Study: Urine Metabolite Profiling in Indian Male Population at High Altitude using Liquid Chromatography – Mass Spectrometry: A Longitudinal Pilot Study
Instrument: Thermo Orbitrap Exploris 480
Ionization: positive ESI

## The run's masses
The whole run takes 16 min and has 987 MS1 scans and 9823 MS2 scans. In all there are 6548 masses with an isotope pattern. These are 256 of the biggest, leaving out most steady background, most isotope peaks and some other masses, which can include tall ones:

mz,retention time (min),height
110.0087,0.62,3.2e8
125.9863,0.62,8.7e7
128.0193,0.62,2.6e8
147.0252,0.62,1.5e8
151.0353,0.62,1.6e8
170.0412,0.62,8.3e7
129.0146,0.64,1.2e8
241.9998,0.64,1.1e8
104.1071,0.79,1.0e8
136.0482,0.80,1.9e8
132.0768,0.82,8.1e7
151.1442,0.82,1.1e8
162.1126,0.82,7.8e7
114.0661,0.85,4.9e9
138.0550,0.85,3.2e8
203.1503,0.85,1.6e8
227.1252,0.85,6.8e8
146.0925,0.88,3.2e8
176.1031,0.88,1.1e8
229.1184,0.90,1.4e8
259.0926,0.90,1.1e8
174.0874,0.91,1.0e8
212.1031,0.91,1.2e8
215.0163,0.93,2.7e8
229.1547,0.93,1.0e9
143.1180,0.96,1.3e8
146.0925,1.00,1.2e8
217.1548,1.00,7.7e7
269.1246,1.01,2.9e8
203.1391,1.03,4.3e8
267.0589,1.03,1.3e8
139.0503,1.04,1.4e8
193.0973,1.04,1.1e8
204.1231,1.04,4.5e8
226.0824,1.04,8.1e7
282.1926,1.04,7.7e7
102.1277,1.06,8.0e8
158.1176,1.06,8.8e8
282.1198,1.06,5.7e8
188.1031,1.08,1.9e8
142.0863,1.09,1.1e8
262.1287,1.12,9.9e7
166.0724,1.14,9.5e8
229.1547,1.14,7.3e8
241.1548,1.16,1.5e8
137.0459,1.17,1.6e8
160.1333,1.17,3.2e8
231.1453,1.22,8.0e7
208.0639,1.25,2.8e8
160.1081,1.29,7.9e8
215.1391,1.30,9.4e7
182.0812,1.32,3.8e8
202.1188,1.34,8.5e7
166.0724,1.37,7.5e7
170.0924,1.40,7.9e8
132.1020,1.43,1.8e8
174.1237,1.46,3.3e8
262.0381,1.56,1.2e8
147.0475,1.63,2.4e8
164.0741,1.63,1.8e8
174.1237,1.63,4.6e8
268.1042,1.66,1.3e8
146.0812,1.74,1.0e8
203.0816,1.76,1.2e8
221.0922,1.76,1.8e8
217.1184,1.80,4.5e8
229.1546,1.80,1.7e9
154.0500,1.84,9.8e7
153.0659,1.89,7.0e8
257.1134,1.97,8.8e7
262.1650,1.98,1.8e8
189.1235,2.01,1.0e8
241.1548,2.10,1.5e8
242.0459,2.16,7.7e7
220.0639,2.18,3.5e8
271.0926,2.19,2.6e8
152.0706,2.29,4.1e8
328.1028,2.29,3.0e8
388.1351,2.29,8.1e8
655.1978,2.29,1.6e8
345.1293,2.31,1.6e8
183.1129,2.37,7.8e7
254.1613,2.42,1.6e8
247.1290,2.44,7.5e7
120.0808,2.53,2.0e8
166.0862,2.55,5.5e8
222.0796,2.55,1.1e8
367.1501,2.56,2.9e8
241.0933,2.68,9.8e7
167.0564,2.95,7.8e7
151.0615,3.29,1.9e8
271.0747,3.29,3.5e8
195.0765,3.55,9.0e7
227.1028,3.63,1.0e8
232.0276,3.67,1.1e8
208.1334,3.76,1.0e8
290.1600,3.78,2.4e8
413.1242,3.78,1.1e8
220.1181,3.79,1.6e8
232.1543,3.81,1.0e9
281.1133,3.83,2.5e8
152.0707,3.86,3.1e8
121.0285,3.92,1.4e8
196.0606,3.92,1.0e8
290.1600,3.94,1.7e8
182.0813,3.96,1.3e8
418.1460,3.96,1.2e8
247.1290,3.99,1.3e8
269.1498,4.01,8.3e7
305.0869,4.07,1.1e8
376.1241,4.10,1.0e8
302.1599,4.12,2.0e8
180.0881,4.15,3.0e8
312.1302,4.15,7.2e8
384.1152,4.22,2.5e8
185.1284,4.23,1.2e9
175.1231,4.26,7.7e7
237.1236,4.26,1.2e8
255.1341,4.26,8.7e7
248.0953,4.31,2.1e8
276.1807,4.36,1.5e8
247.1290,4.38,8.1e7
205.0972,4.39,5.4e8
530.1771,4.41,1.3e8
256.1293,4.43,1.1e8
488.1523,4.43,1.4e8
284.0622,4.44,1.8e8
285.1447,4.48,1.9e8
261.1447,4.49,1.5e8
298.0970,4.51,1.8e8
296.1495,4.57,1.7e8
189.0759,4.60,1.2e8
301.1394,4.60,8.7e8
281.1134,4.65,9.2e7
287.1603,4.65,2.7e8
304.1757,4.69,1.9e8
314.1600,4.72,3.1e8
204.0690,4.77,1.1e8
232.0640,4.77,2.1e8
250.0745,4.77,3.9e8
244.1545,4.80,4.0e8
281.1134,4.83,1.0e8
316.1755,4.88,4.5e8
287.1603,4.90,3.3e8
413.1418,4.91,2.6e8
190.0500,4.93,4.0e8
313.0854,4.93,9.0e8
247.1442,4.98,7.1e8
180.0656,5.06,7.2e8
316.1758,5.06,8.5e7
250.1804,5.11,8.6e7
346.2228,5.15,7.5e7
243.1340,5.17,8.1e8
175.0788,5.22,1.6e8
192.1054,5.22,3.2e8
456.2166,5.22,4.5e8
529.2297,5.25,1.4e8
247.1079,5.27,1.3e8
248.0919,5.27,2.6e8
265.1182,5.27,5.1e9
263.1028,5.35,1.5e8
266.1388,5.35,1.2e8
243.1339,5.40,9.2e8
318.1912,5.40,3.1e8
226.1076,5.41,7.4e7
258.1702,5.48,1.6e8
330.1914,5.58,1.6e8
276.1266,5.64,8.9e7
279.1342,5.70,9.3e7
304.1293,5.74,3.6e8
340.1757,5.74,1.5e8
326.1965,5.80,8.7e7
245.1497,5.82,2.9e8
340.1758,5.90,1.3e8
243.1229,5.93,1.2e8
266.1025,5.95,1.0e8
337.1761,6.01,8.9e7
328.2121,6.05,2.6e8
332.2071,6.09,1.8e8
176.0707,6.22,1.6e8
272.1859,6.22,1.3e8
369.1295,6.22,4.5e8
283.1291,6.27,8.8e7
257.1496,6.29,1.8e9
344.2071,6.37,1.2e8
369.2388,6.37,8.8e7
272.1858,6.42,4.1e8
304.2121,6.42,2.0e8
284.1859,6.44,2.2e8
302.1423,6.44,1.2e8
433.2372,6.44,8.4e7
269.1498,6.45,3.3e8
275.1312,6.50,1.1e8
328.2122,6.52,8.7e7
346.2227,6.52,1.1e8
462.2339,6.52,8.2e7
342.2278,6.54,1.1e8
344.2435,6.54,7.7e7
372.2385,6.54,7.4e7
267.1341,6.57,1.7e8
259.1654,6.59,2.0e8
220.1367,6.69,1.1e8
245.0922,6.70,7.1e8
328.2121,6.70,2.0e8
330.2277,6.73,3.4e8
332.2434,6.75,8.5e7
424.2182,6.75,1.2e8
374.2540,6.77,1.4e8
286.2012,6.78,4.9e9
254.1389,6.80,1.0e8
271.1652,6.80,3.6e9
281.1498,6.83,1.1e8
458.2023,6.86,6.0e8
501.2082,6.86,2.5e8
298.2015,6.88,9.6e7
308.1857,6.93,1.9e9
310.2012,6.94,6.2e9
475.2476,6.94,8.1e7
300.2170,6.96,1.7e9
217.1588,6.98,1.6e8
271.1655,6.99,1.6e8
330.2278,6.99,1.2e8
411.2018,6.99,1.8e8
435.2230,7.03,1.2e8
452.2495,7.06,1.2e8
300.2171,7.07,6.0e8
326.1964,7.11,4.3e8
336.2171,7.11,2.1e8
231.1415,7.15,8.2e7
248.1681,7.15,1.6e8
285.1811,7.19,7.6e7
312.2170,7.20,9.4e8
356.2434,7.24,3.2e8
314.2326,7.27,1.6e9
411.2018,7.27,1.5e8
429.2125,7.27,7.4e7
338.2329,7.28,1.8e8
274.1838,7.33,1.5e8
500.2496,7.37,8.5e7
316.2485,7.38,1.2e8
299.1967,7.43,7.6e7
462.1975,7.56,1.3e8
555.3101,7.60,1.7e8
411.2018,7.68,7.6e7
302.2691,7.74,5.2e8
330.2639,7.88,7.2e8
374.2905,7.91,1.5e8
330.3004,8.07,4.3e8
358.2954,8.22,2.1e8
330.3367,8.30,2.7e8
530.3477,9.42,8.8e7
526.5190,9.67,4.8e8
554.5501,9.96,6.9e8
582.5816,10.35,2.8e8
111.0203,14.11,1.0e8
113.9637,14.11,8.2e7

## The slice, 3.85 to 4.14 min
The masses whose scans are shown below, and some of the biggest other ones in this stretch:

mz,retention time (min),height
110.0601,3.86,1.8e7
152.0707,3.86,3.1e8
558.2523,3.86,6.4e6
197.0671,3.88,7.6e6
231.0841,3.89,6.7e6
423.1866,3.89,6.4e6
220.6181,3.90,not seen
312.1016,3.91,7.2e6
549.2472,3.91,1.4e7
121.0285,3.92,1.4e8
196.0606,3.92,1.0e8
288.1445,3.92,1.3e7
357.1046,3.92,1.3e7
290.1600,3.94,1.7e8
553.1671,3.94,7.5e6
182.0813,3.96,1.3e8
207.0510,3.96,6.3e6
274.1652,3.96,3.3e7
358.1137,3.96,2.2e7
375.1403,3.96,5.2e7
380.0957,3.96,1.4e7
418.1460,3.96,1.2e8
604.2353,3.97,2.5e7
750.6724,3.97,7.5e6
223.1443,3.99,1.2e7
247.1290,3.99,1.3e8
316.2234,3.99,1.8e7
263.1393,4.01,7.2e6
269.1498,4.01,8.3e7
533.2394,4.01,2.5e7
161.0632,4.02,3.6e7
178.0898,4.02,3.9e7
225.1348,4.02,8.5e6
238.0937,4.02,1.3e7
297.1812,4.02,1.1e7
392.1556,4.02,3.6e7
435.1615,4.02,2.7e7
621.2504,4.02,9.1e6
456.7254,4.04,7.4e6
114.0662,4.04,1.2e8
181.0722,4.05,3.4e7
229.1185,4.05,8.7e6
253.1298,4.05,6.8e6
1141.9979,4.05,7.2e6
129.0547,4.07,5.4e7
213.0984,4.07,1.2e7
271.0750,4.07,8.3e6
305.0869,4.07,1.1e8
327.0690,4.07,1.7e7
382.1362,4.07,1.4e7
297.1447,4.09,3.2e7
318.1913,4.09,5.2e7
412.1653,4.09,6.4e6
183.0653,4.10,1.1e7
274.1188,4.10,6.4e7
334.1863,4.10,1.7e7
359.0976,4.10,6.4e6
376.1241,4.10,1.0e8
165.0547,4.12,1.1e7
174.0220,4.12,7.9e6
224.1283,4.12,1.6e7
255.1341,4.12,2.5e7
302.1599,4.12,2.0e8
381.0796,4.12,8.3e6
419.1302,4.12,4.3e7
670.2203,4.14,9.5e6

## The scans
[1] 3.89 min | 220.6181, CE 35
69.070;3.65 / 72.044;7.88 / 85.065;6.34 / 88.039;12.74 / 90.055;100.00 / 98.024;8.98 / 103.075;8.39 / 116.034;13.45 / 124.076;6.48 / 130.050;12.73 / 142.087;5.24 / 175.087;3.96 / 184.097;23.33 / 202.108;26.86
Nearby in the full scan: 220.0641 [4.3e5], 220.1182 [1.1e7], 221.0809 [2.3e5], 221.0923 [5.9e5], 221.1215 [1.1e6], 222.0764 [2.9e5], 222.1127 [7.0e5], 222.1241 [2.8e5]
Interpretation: No confident formula. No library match.

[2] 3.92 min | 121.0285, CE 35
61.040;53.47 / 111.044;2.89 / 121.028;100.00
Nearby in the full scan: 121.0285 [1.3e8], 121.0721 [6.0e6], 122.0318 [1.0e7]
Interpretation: Best ion formula, uncertain: C7H5O2+.

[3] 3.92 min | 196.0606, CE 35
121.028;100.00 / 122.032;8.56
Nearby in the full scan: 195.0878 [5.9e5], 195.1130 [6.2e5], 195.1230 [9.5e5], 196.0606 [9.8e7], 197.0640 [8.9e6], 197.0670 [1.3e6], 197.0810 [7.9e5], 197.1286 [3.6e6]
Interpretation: Composition C9H10NO4+; not identified further. Confidence 1.00.
Peak formulas, by exact mass: 121.028 C7H5O2+ (C2H5NO2 lost)

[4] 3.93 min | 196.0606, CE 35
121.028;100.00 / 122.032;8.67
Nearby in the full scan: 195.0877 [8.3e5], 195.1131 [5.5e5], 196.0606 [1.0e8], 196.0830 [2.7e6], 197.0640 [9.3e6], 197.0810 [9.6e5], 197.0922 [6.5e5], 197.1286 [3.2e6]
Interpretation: Composition C9H10NO4+; not identified further. Confidence 1.00.
Peak formulas, by exact mass: 121.028 C7H5O2+ (C2H5NO2 lost)

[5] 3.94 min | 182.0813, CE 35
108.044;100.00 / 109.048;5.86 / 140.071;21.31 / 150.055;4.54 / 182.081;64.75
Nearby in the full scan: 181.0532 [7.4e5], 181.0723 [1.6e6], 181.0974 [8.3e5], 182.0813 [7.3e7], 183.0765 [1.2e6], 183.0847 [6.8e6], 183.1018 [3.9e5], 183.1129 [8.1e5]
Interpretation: Composition C9H12NO3+; not identified further. Confidence 1.00.
Peak formulas, by exact mass: 182.081 C9H12NO3+ (precursor); 150.055 C8H8NO2+ (CH4O lost); 140.071 C7H10NO2+ (C2H2O lost); 108.044 C6H6NO+ (C3H6O2 lost)

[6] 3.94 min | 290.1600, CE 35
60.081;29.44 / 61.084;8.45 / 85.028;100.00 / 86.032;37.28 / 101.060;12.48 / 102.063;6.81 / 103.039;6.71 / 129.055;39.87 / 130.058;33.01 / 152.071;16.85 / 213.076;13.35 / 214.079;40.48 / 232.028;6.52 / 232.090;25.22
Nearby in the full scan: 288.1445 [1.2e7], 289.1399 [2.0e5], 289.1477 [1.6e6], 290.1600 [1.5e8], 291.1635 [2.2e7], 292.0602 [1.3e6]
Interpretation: [M+H]+ of CAR 6:1;O2, C13H23NO6 (rule-based lipid annotation).
Peak formulas, by exact mass: 213.076 C10H13O5+; 152.071 C8H10NO2+; 129.055 C6H9O3+; 103.039 C4H7O3+; 101.060 C5H9O2+; 85.028 C4H5O2+; 60.081 C3H10N+

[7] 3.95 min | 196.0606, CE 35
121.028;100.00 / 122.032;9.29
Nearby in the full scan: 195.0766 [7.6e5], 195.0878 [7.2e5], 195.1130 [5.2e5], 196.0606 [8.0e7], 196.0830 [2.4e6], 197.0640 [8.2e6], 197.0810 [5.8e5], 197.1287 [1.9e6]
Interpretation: Composition C9H10NO4+; not identified further. Confidence 1.00.
Peak formulas, by exact mass: 121.028 C7H5O2+ (C2H5NO2 lost)

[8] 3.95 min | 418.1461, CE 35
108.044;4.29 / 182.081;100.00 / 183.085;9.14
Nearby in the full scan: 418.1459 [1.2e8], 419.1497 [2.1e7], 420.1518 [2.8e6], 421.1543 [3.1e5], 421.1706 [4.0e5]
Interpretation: Best ion formula, uncertain: C16H24N3O10+. Confidence 0.56.
Peak formulas, by exact mass: 182.081 C9H12NO3+; 108.044 C6H6NO+

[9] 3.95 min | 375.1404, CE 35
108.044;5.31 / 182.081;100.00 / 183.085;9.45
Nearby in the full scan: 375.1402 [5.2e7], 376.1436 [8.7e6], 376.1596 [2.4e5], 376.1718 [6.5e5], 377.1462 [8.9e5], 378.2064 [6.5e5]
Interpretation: Tentatively COc1cc(NC(C)=O)ccc1OC1OC(C(=O)O)C(O)C(O)C1O or a related isomer (C15H19NO9, [M+NH4]+). Confidence 0.63. Likely class: Organooxygen compounds.
Peak formulas, by exact mass: 182.081 C9H12NO3+; 108.044 C6H6NO+

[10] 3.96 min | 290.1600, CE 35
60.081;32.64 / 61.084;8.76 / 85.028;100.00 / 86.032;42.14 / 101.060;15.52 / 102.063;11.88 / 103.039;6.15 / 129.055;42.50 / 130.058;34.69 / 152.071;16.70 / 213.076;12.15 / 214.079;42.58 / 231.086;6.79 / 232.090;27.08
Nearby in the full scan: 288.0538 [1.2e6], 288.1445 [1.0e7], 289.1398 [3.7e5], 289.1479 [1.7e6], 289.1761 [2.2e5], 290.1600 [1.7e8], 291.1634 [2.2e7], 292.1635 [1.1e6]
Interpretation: [M+H]+ of CAR 6:1;O2, C13H23NO6 (rule-based lipid annotation). The places of the oxygens and of any double bond are not determined.
Peak formulas, by exact mass: 231.086 C10H15O6+ (C3H9N lost); 213.076 C10H13O5+; 152.071 C8H10NO2+; 129.055 C6H9O3+; 103.039 C4H7O3+; 101.060 C5H9O2+; 85.028 C4H5O2+; 60.081 C3H10N+

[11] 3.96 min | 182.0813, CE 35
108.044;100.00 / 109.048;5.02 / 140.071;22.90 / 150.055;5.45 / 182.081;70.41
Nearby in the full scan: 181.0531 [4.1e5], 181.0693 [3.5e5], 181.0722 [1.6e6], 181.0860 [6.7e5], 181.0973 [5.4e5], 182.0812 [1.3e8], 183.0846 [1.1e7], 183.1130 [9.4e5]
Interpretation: Appears at about the same time as scan 8, whose fragments include this mass, so it may be a piece broken off in the ion source. Going by this scan only: Composition C9H12NO3+; not identified further. Confidence 1.00.
Peak formulas, by exact mass: 182.081 C9H12NO3+ (precursor); 150.055 C8H8NO2+ (CH4O lost); 140.071 C7H10NO2+ (C2H2O lost); 108.044 C6H6NO+ (C3H6O2 lost)

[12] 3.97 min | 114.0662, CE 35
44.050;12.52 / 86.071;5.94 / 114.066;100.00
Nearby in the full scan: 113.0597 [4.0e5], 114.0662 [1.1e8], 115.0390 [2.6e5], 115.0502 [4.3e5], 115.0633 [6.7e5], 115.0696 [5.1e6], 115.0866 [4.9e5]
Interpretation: [M+H]+ of C4H7N3O, probably Creatinine, CN1CC(=O)NC1=N. Confidence 0.85.
Peak formulas, by exact mass: 114.066 C4H8N3O+ (precursor); 86.071 C3H8N3+ (CO lost); 44.050 C2H6N+ (C2H2N2O lost)
Possible structures for C4H7N3O [M+H]+ (probability): Creatinine, CN1CC(=O)NC1=N, p=0.85; none of these, p=0.15

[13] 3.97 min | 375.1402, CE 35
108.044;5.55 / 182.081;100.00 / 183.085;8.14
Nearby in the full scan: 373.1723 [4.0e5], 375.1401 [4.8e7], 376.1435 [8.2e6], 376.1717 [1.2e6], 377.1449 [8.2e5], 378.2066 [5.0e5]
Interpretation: Composition C15H23N2O9+; not identified further. Confidence 1.00. Likely class: Organooxygen compounds.
Peak formulas, by exact mass: 182.081 C9H12NO3+; 108.044 C6H6NO+

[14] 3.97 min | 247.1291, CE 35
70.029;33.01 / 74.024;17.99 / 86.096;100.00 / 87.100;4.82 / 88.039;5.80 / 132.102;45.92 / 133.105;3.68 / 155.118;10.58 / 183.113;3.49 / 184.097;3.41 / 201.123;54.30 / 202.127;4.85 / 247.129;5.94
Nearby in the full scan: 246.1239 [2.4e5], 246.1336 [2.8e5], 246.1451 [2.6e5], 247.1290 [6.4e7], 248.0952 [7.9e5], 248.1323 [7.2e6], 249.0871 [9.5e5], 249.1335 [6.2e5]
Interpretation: C10H19N2O5+; most likely C10H18N2O5 as [M+H]+. No structure assigned. Confidence 0.99.
Peak formulas, by exact mass: 247.129 C10H19N2O5+ (precursor); 201.123 C9H17N2O3+ (CH2O2 lost); 155.118 C8H15N2O+ (C2H4O4 lost); 132.102 C6H14NO2+; 88.039 C3H6NO2+; 86.096 C5H12N+; 74.024 C2H4NO2+; 70.029 C3H4NO+
Possible structures for C10H18N2O5 [M+H]+ (probability): beta-Aspartylleucine, CC(C)CC(NC(=O)CC(N)C(=O)O)C(=O)O, p=0.43; Asp-Ile, CCC(C)C(NC(=O)C(N)CC(=O)O)C(=O)O, p=0.03; none of these, p=0.54

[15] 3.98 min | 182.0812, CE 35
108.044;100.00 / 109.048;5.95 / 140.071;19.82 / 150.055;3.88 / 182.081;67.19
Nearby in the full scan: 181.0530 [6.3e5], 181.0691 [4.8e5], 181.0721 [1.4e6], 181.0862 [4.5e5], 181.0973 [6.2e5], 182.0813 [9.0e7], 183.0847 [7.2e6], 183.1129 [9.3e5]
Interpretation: Appears at about the same time as scan 8, which has this ion among its fragments, so it may be a piece formed before the scan. Going by this scan only: Composition C9H12NO3+; not identified further. Confidence 1.00.
Peak formulas, by exact mass: 182.081 C9H12NO3+ (precursor); 140.071 C7H10NO2+ (C2H2O lost); 108.044 C6H6NO+ (C3H6O2 lost)

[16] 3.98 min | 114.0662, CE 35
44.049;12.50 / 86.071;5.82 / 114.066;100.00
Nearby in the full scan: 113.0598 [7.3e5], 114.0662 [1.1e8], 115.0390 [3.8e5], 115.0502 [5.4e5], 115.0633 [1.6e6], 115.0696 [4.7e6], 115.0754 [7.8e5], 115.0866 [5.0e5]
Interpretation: [M+H]+ of C4H7N3O, probably Creatinine, CN1CC(=O)NC1=N. Confidence 0.85.
Peak formulas, by exact mass: 114.066 C4H8N3O+ (precursor); 86.071 C3H8N3+ (CO lost); 44.049 C2H6N+ (C2H2N2O lost)
Possible structures for C4H7N3O [M+H]+ (probability): Creatinine, CN1CC(=O)NC1=N, p=0.85; none of these, p=0.15

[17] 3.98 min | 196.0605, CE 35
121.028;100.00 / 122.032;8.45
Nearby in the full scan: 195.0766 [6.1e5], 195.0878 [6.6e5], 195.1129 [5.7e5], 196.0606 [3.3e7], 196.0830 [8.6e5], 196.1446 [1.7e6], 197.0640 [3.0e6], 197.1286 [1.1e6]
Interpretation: Composition C9H10NO4+; not identified further. Confidence 0.97.
Peak formulas, by exact mass: 121.028 C7H5O2+ (C2H5NO2 lost)

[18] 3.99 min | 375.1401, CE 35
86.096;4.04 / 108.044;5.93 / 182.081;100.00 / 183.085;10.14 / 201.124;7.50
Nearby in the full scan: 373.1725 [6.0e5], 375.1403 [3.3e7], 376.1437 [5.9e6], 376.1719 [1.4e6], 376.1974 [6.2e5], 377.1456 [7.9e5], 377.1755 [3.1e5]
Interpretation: Composition C15H23N2O9+; not identified further. Confidence 1.00. Likely class: Organooxygen compounds.
Peak formulas, by exact mass: 201.124 C9H17N2O3+; 182.081 C9H12NO3+; 108.044 C6H6NO+; 86.096 C5H12N+

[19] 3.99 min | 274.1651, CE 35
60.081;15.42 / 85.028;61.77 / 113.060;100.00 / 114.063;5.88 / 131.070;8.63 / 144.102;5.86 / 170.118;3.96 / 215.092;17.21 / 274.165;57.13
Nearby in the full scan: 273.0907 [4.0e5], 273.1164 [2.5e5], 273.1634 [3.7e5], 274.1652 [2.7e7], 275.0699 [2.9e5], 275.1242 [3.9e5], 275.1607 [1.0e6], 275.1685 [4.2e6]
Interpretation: [M+H]+ of CAR 6:1;O, C13H23NO5 (rule-based lipid annotation). The places of the oxygens and of any double bond are not determined.
Peak formulas, by exact mass: 274.165 C13H24NO5+ (precursor); 215.092 C10H15O5+ (C3H9N lost); 144.102 C7H14NO2+; 131.070 C6H11O3+; 113.060 C6H9O2+; 85.028 C4H5O2+; 60.081 C3H10N+

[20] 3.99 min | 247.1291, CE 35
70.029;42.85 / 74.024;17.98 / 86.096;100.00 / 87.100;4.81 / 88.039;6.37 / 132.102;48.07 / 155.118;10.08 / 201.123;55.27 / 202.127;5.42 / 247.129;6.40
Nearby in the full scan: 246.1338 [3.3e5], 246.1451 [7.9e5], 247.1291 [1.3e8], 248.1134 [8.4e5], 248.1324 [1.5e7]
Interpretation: C10H19N2O5+; most likely C10H18N2O5 as [M+H]+. No structure assigned. Confidence 0.99.
Peak formulas, by exact mass: 247.129 C10H19N2O5+ (precursor); 201.123 C9H17N2O3+ (CH2O2 lost); 155.118 C8H15N2O+ (C2H4O4 lost); 132.102 C6H14NO2+; 88.039 C3H6NO2+; 86.096 C5H12N+; 74.024 C2H4NO2+; 70.029 C3H4NO+
Possible structures for C10H18N2O5 [M+H]+ (probability): beta-Aspartylleucine, CC(C)CC(NC(=O)CC(N)C(=O)O)C(=O)O, p=0.43; Asp-Ile, CCC(C)C(NC(=O)C(N)CC(=O)O)C(=O)O, p=0.03; none of these, p=0.54

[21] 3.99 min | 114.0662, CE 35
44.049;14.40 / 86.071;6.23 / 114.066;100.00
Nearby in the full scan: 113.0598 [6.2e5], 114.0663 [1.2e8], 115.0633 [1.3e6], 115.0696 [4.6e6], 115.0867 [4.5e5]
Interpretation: [M+H]+ of C4H7N3O, probably Creatinine, CN1CC(=O)NC1=N. Confidence 0.85.
Peak formulas, by exact mass: 114.066 C4H8N3O+ (precursor); 86.071 C3H8N3+ (CO lost); 44.049 C2H6N+ (C2H2N2O lost)
Possible structures for C4H7N3O [M+H]+ (probability): Creatinine, CN1CC(=O)NC1=N, p=0.85; none of these, p=0.15

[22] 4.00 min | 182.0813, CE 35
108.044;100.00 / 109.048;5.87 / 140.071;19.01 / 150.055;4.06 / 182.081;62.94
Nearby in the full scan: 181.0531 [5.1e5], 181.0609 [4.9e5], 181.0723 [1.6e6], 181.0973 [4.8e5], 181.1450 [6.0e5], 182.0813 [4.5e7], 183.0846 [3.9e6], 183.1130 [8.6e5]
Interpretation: Elutes with scan 8, whose fragments include this mass, so it may be a piece formed before the scan. Going by this scan only: Composition C9H12NO3+; not identified further. Confidence 1.00.
Peak formulas, by exact mass: 182.081 C9H12NO3+ (precursor); 150.055 C8H8NO2+ (CH4O lost); 140.071 C7H10NO2+ (C2H2O lost); 108.044 C6H6NO+ (C3H6O2 lost)

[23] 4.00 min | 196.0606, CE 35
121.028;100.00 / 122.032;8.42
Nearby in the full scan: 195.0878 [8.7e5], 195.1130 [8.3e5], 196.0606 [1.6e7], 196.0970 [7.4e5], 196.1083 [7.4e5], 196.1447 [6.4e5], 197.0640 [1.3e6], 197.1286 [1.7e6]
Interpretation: Composition C9H10NO4+; not identified further. Confidence 1.00.
Peak formulas, by exact mass: 121.028 C7H5O2+ (C2H5NO2 lost)

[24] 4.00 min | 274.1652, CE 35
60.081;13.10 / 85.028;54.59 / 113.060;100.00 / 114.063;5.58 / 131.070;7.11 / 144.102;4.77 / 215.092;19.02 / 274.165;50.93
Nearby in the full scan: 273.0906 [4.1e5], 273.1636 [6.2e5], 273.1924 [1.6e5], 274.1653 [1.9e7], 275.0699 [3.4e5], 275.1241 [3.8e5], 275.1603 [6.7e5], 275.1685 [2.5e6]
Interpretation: CAR 6:1;O, C13H23NO5, [M+H]+; acylcarnitine by its class-specific fragments. The places of the oxygens and of any double bond are not determined.
Peak formulas, by exact mass: 274.165 C13H24NO5+ (precursor); 215.092 C10H15O5+ (C3H9N lost); 144.102 C7H14NO2+; 131.070 C6H11O3+; 113.060 C6H9O2+; 85.028 C4H5O2+; 60.081 C3H10N+

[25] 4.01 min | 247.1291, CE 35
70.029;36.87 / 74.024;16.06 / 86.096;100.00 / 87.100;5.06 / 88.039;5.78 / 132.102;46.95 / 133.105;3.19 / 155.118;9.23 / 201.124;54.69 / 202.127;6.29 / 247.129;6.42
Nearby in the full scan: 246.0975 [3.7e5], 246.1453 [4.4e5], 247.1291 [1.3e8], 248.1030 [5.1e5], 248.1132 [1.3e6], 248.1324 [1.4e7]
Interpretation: C10H19N2O5+; most likely C10H18N2O5 as [M+H]+. No structure assigned. Confidence 0.99.
Peak formulas, by exact mass: 247.129 C10H19N2O5+ (precursor); 201.124 C9H17N2O3+ (CH2O2 lost); 155.118 C8H15N2O+ (C2H4O4 lost); 132.102 C6H14NO2+; 88.039 C3H6NO2+; 86.096 C5H12N+; 74.024 C2H4NO2+; 70.029 C3H4NO+
Possible structures for C10H18N2O5 [M+H]+ (probability): beta-Aspartylleucine, CC(C)CC(NC(=O)CC(N)C(=O)O)C(=O)O, p=0.43; Asp-Ile, CCC(C)C(NC(=O)C(N)CC(=O)O)C(=O)O, p=0.03; none of these, p=0.54

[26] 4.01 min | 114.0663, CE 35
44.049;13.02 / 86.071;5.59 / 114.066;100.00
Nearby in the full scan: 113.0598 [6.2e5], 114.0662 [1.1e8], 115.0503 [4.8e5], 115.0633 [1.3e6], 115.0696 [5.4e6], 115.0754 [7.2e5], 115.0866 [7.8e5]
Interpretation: [M+H]+ of C4H7N3O, probably Creatinine, CN1CC(=O)NC1=N. Confidence 0.85.
Peak formulas, by exact mass: 114.066 C4H8N3O+ (precursor); 86.071 C3H8N3+ (CO lost); 44.049 C2H6N+ (C2H2N2O lost)
Possible structures for C4H7N3O [M+H]+ (probability): Creatinine, CN1CC(=O)NC1=N, p=0.85; none of these, p=0.15

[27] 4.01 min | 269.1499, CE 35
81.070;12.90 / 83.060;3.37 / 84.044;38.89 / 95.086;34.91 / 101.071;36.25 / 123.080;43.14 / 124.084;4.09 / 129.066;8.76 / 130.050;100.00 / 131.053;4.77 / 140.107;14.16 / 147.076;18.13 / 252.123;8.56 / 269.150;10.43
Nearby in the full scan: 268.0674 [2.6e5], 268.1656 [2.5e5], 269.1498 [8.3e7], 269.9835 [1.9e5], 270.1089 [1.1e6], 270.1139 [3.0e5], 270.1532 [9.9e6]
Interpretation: C13H21N2O4+; most likely C13H20N2O4 as [M+H]+. No structure assigned. Confidence 0.75. Likely class: Carboxylic acids and derivatives.
Peak formulas, by exact mass: 269.150 C13H21N2O4+ (precursor); 252.123 C13H18NO4+ (NH3 lost); 147.076 C5H11N2O3+; 140.107 C8H14NO+; 130.050 C5H8NO3+; 129.066 C5H9N2O2+; 123.080 C8H11O+; 101.071 C4H9N2O+; 95.086 C7H11+; 84.044 C4H6NO+; 81.070 C6H9+

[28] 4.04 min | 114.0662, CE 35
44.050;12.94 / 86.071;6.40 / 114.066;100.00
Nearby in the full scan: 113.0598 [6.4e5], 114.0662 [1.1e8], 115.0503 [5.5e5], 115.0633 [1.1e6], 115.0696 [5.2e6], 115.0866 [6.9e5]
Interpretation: [M+H]+ of C4H7N3O, probably Creatinine, CN1CC(=O)NC1=N. Confidence 0.85.
Peak formulas, by exact mass: 114.066 C4H8N3O+ (precursor); 86.071 C3H8N3+ (CO lost); 44.050 C2H6N+ (C2H2N2O lost)
Possible structures for C4H7N3O [M+H]+ (probability): Creatinine, CN1CC(=O)NC1=N, p=0.85; none of these, p=0.15

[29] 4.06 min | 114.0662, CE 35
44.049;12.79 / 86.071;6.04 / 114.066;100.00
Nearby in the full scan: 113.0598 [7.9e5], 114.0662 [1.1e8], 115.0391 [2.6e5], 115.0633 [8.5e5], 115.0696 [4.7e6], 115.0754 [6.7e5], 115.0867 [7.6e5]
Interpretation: [M+H]+ of C4H7N3O, probably Creatinine, CN1CC(=O)NC1=N. Confidence 0.85.
Peak formulas, by exact mass: 114.066 C4H8N3O+ (precursor); 86.071 C3H8N3+ (CO lost); 44.049 C2H6N+ (C2H2N2O lost)
Possible structures for C4H7N3O [M+H]+ (probability): Creatinine, CN1CC(=O)NC1=N, p=0.85; none of these, p=0.15

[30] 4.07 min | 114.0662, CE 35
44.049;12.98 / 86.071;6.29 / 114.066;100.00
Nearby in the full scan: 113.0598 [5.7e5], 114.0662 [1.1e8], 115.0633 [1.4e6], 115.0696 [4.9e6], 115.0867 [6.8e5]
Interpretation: [M+H]+ of C4H7N3O, probably Creatinine, CN1CC(=O)NC1=N. Confidence 0.85.
Peak formulas, by exact mass: 114.066 C4H8N3O+ (precursor); 86.071 C3H8N3+ (CO lost); 44.049 C2H6N+ (C2H2N2O lost)
Possible structures for C4H7N3O [M+H]+ (probability): Creatinine, CN1CC(=O)NC1=N, p=0.85; none of these, p=0.15

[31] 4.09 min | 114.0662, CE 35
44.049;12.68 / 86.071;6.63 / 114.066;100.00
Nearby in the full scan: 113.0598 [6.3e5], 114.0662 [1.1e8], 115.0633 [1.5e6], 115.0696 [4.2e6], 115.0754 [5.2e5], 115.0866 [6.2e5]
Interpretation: [M+H]+ of C4H7N3O, probably Creatinine, CN1CC(=O)NC1=N. Confidence 0.85.
Peak formulas, by exact mass: 114.066 C4H8N3O+ (precursor); 86.071 C3H8N3+ (CO lost); 44.049 C2H6N+ (C2H2N2O lost)
Possible structures for C4H7N3O [M+H]+ (probability): Creatinine, CN1CC(=O)NC1=N, p=0.85; none of these, p=0.15

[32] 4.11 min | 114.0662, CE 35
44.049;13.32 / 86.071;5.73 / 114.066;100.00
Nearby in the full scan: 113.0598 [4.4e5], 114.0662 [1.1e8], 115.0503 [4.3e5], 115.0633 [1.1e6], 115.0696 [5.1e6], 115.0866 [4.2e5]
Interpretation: [M+H]+ of C4H7N3O, probably Creatinine, CN1CC(=O)NC1=N. Confidence 0.85.
Peak formulas, by exact mass: 114.066 C4H8N3O+ (precursor); 86.071 C3H8N3+ (CO lost); 44.049 C2H6N+ (C2H2N2O lost)
Possible structures for C4H7N3O [M+H]+ (probability): Creatinine, CN1CC(=O)NC1=N, p=0.85; none of these, p=0.15

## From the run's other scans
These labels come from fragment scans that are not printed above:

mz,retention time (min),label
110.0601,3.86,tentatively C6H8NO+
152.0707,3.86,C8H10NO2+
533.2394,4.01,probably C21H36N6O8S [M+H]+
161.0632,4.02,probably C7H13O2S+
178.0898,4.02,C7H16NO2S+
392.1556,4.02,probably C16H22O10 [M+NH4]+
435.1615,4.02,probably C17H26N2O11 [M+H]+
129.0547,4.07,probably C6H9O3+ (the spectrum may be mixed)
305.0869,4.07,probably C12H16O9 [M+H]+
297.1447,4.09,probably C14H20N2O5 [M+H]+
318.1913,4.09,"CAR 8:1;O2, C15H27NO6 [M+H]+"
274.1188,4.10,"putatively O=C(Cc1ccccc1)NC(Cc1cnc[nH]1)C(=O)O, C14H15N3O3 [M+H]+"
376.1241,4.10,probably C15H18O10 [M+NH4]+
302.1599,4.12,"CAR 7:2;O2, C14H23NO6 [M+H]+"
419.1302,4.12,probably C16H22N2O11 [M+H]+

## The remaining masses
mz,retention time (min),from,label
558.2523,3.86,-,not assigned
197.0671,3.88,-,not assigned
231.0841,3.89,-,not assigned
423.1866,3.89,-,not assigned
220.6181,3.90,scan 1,not assigned
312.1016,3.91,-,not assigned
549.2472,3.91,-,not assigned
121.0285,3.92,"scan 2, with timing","C7H5O2+, probably an in-source fragment of the molecule that gives 196.0606 (C9H10NO4+)"
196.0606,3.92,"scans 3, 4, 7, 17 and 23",C9H10NO4+
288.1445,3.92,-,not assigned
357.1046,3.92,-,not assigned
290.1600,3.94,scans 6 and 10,"CAR 6:1;O2, C13H23NO6 [M+H]+"
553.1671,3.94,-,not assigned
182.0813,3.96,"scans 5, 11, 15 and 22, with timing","C9H12NO3+, probably an in-source fragment of the molecule that gives 418.1460 (tentatively C16H24N3O10+)"
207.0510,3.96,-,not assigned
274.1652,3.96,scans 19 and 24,"CAR 6:1;O, C13H23NO5 [M+H]+"
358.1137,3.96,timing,probably [M+H]+ of the molecule that gives 375.1403 (tentatively COc1cc(NC(C)=O)ccc1OC1OC(C(=O)O)C(O)C(O)C1O or an isomer)
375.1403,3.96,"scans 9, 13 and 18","tentatively COc1cc(NC(C)=O)ccc1OC1OC(C(=O)O)C(O)C(O)C1O or an isomer, C15H19NO9 [M+NH4]+"
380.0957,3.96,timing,probably [M+Na]+ of the molecule that gives 375.1403 (tentatively COc1cc(NC(C)=O)ccc1OC1OC(C(=O)O)C(O)C(O)C1O or an isomer)
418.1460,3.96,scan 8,tentatively C16H24N3O10+
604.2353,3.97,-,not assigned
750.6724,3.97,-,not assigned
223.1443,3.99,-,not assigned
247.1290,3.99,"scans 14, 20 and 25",probably C10H18N2O5 [M+H]+
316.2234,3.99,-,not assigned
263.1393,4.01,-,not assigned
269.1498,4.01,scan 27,probably C13H20N2O4 [M+H]+
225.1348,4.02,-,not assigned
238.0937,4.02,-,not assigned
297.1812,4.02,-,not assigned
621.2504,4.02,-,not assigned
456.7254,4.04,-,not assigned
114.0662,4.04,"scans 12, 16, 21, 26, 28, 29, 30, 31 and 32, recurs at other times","likely Creatinine, C4H7N3O [M+H]+ (perhaps background, or a peak's tail)"
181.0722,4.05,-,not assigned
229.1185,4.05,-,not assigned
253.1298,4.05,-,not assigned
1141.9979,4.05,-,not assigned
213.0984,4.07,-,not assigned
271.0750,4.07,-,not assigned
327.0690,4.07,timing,probably [M+Na]+ of the molecule that gives 305.0869 (C12H16O9)
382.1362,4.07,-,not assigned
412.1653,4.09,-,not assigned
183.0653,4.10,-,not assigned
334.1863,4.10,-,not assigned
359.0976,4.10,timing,probably [M+H]+ of the molecule that gives 376.1241 (C15H18O10)
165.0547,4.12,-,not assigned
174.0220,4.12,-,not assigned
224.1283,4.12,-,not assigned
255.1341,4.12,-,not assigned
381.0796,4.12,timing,probably [M+Na]+ of the molecule that gives 376.1241 (C15H18O10)
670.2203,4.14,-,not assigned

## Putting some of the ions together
- At 3.96 min, 3 masses probably come from one molecule, tentatively COc1cc(NC(C)=O)ccc1OC1OC(C(=O)O)C(O)C(O)C1O or an isomer (C15H19NO9): 375.1403 [M+NH4]+, 358.1137 [M+H]+ and 380.0957 [M+Na]+.
- At 4.07 min, 2 masses probably come from one molecule, C12H16O9: 305.0869 [M+H]+ and 327.0690 [M+Na]+.
- At 4.10 min, 3 masses probably come from one molecule, C15H18O10: 376.1241 [M+NH4]+, 359.0976 [M+H]+ and 381.0796 [M+Na]+.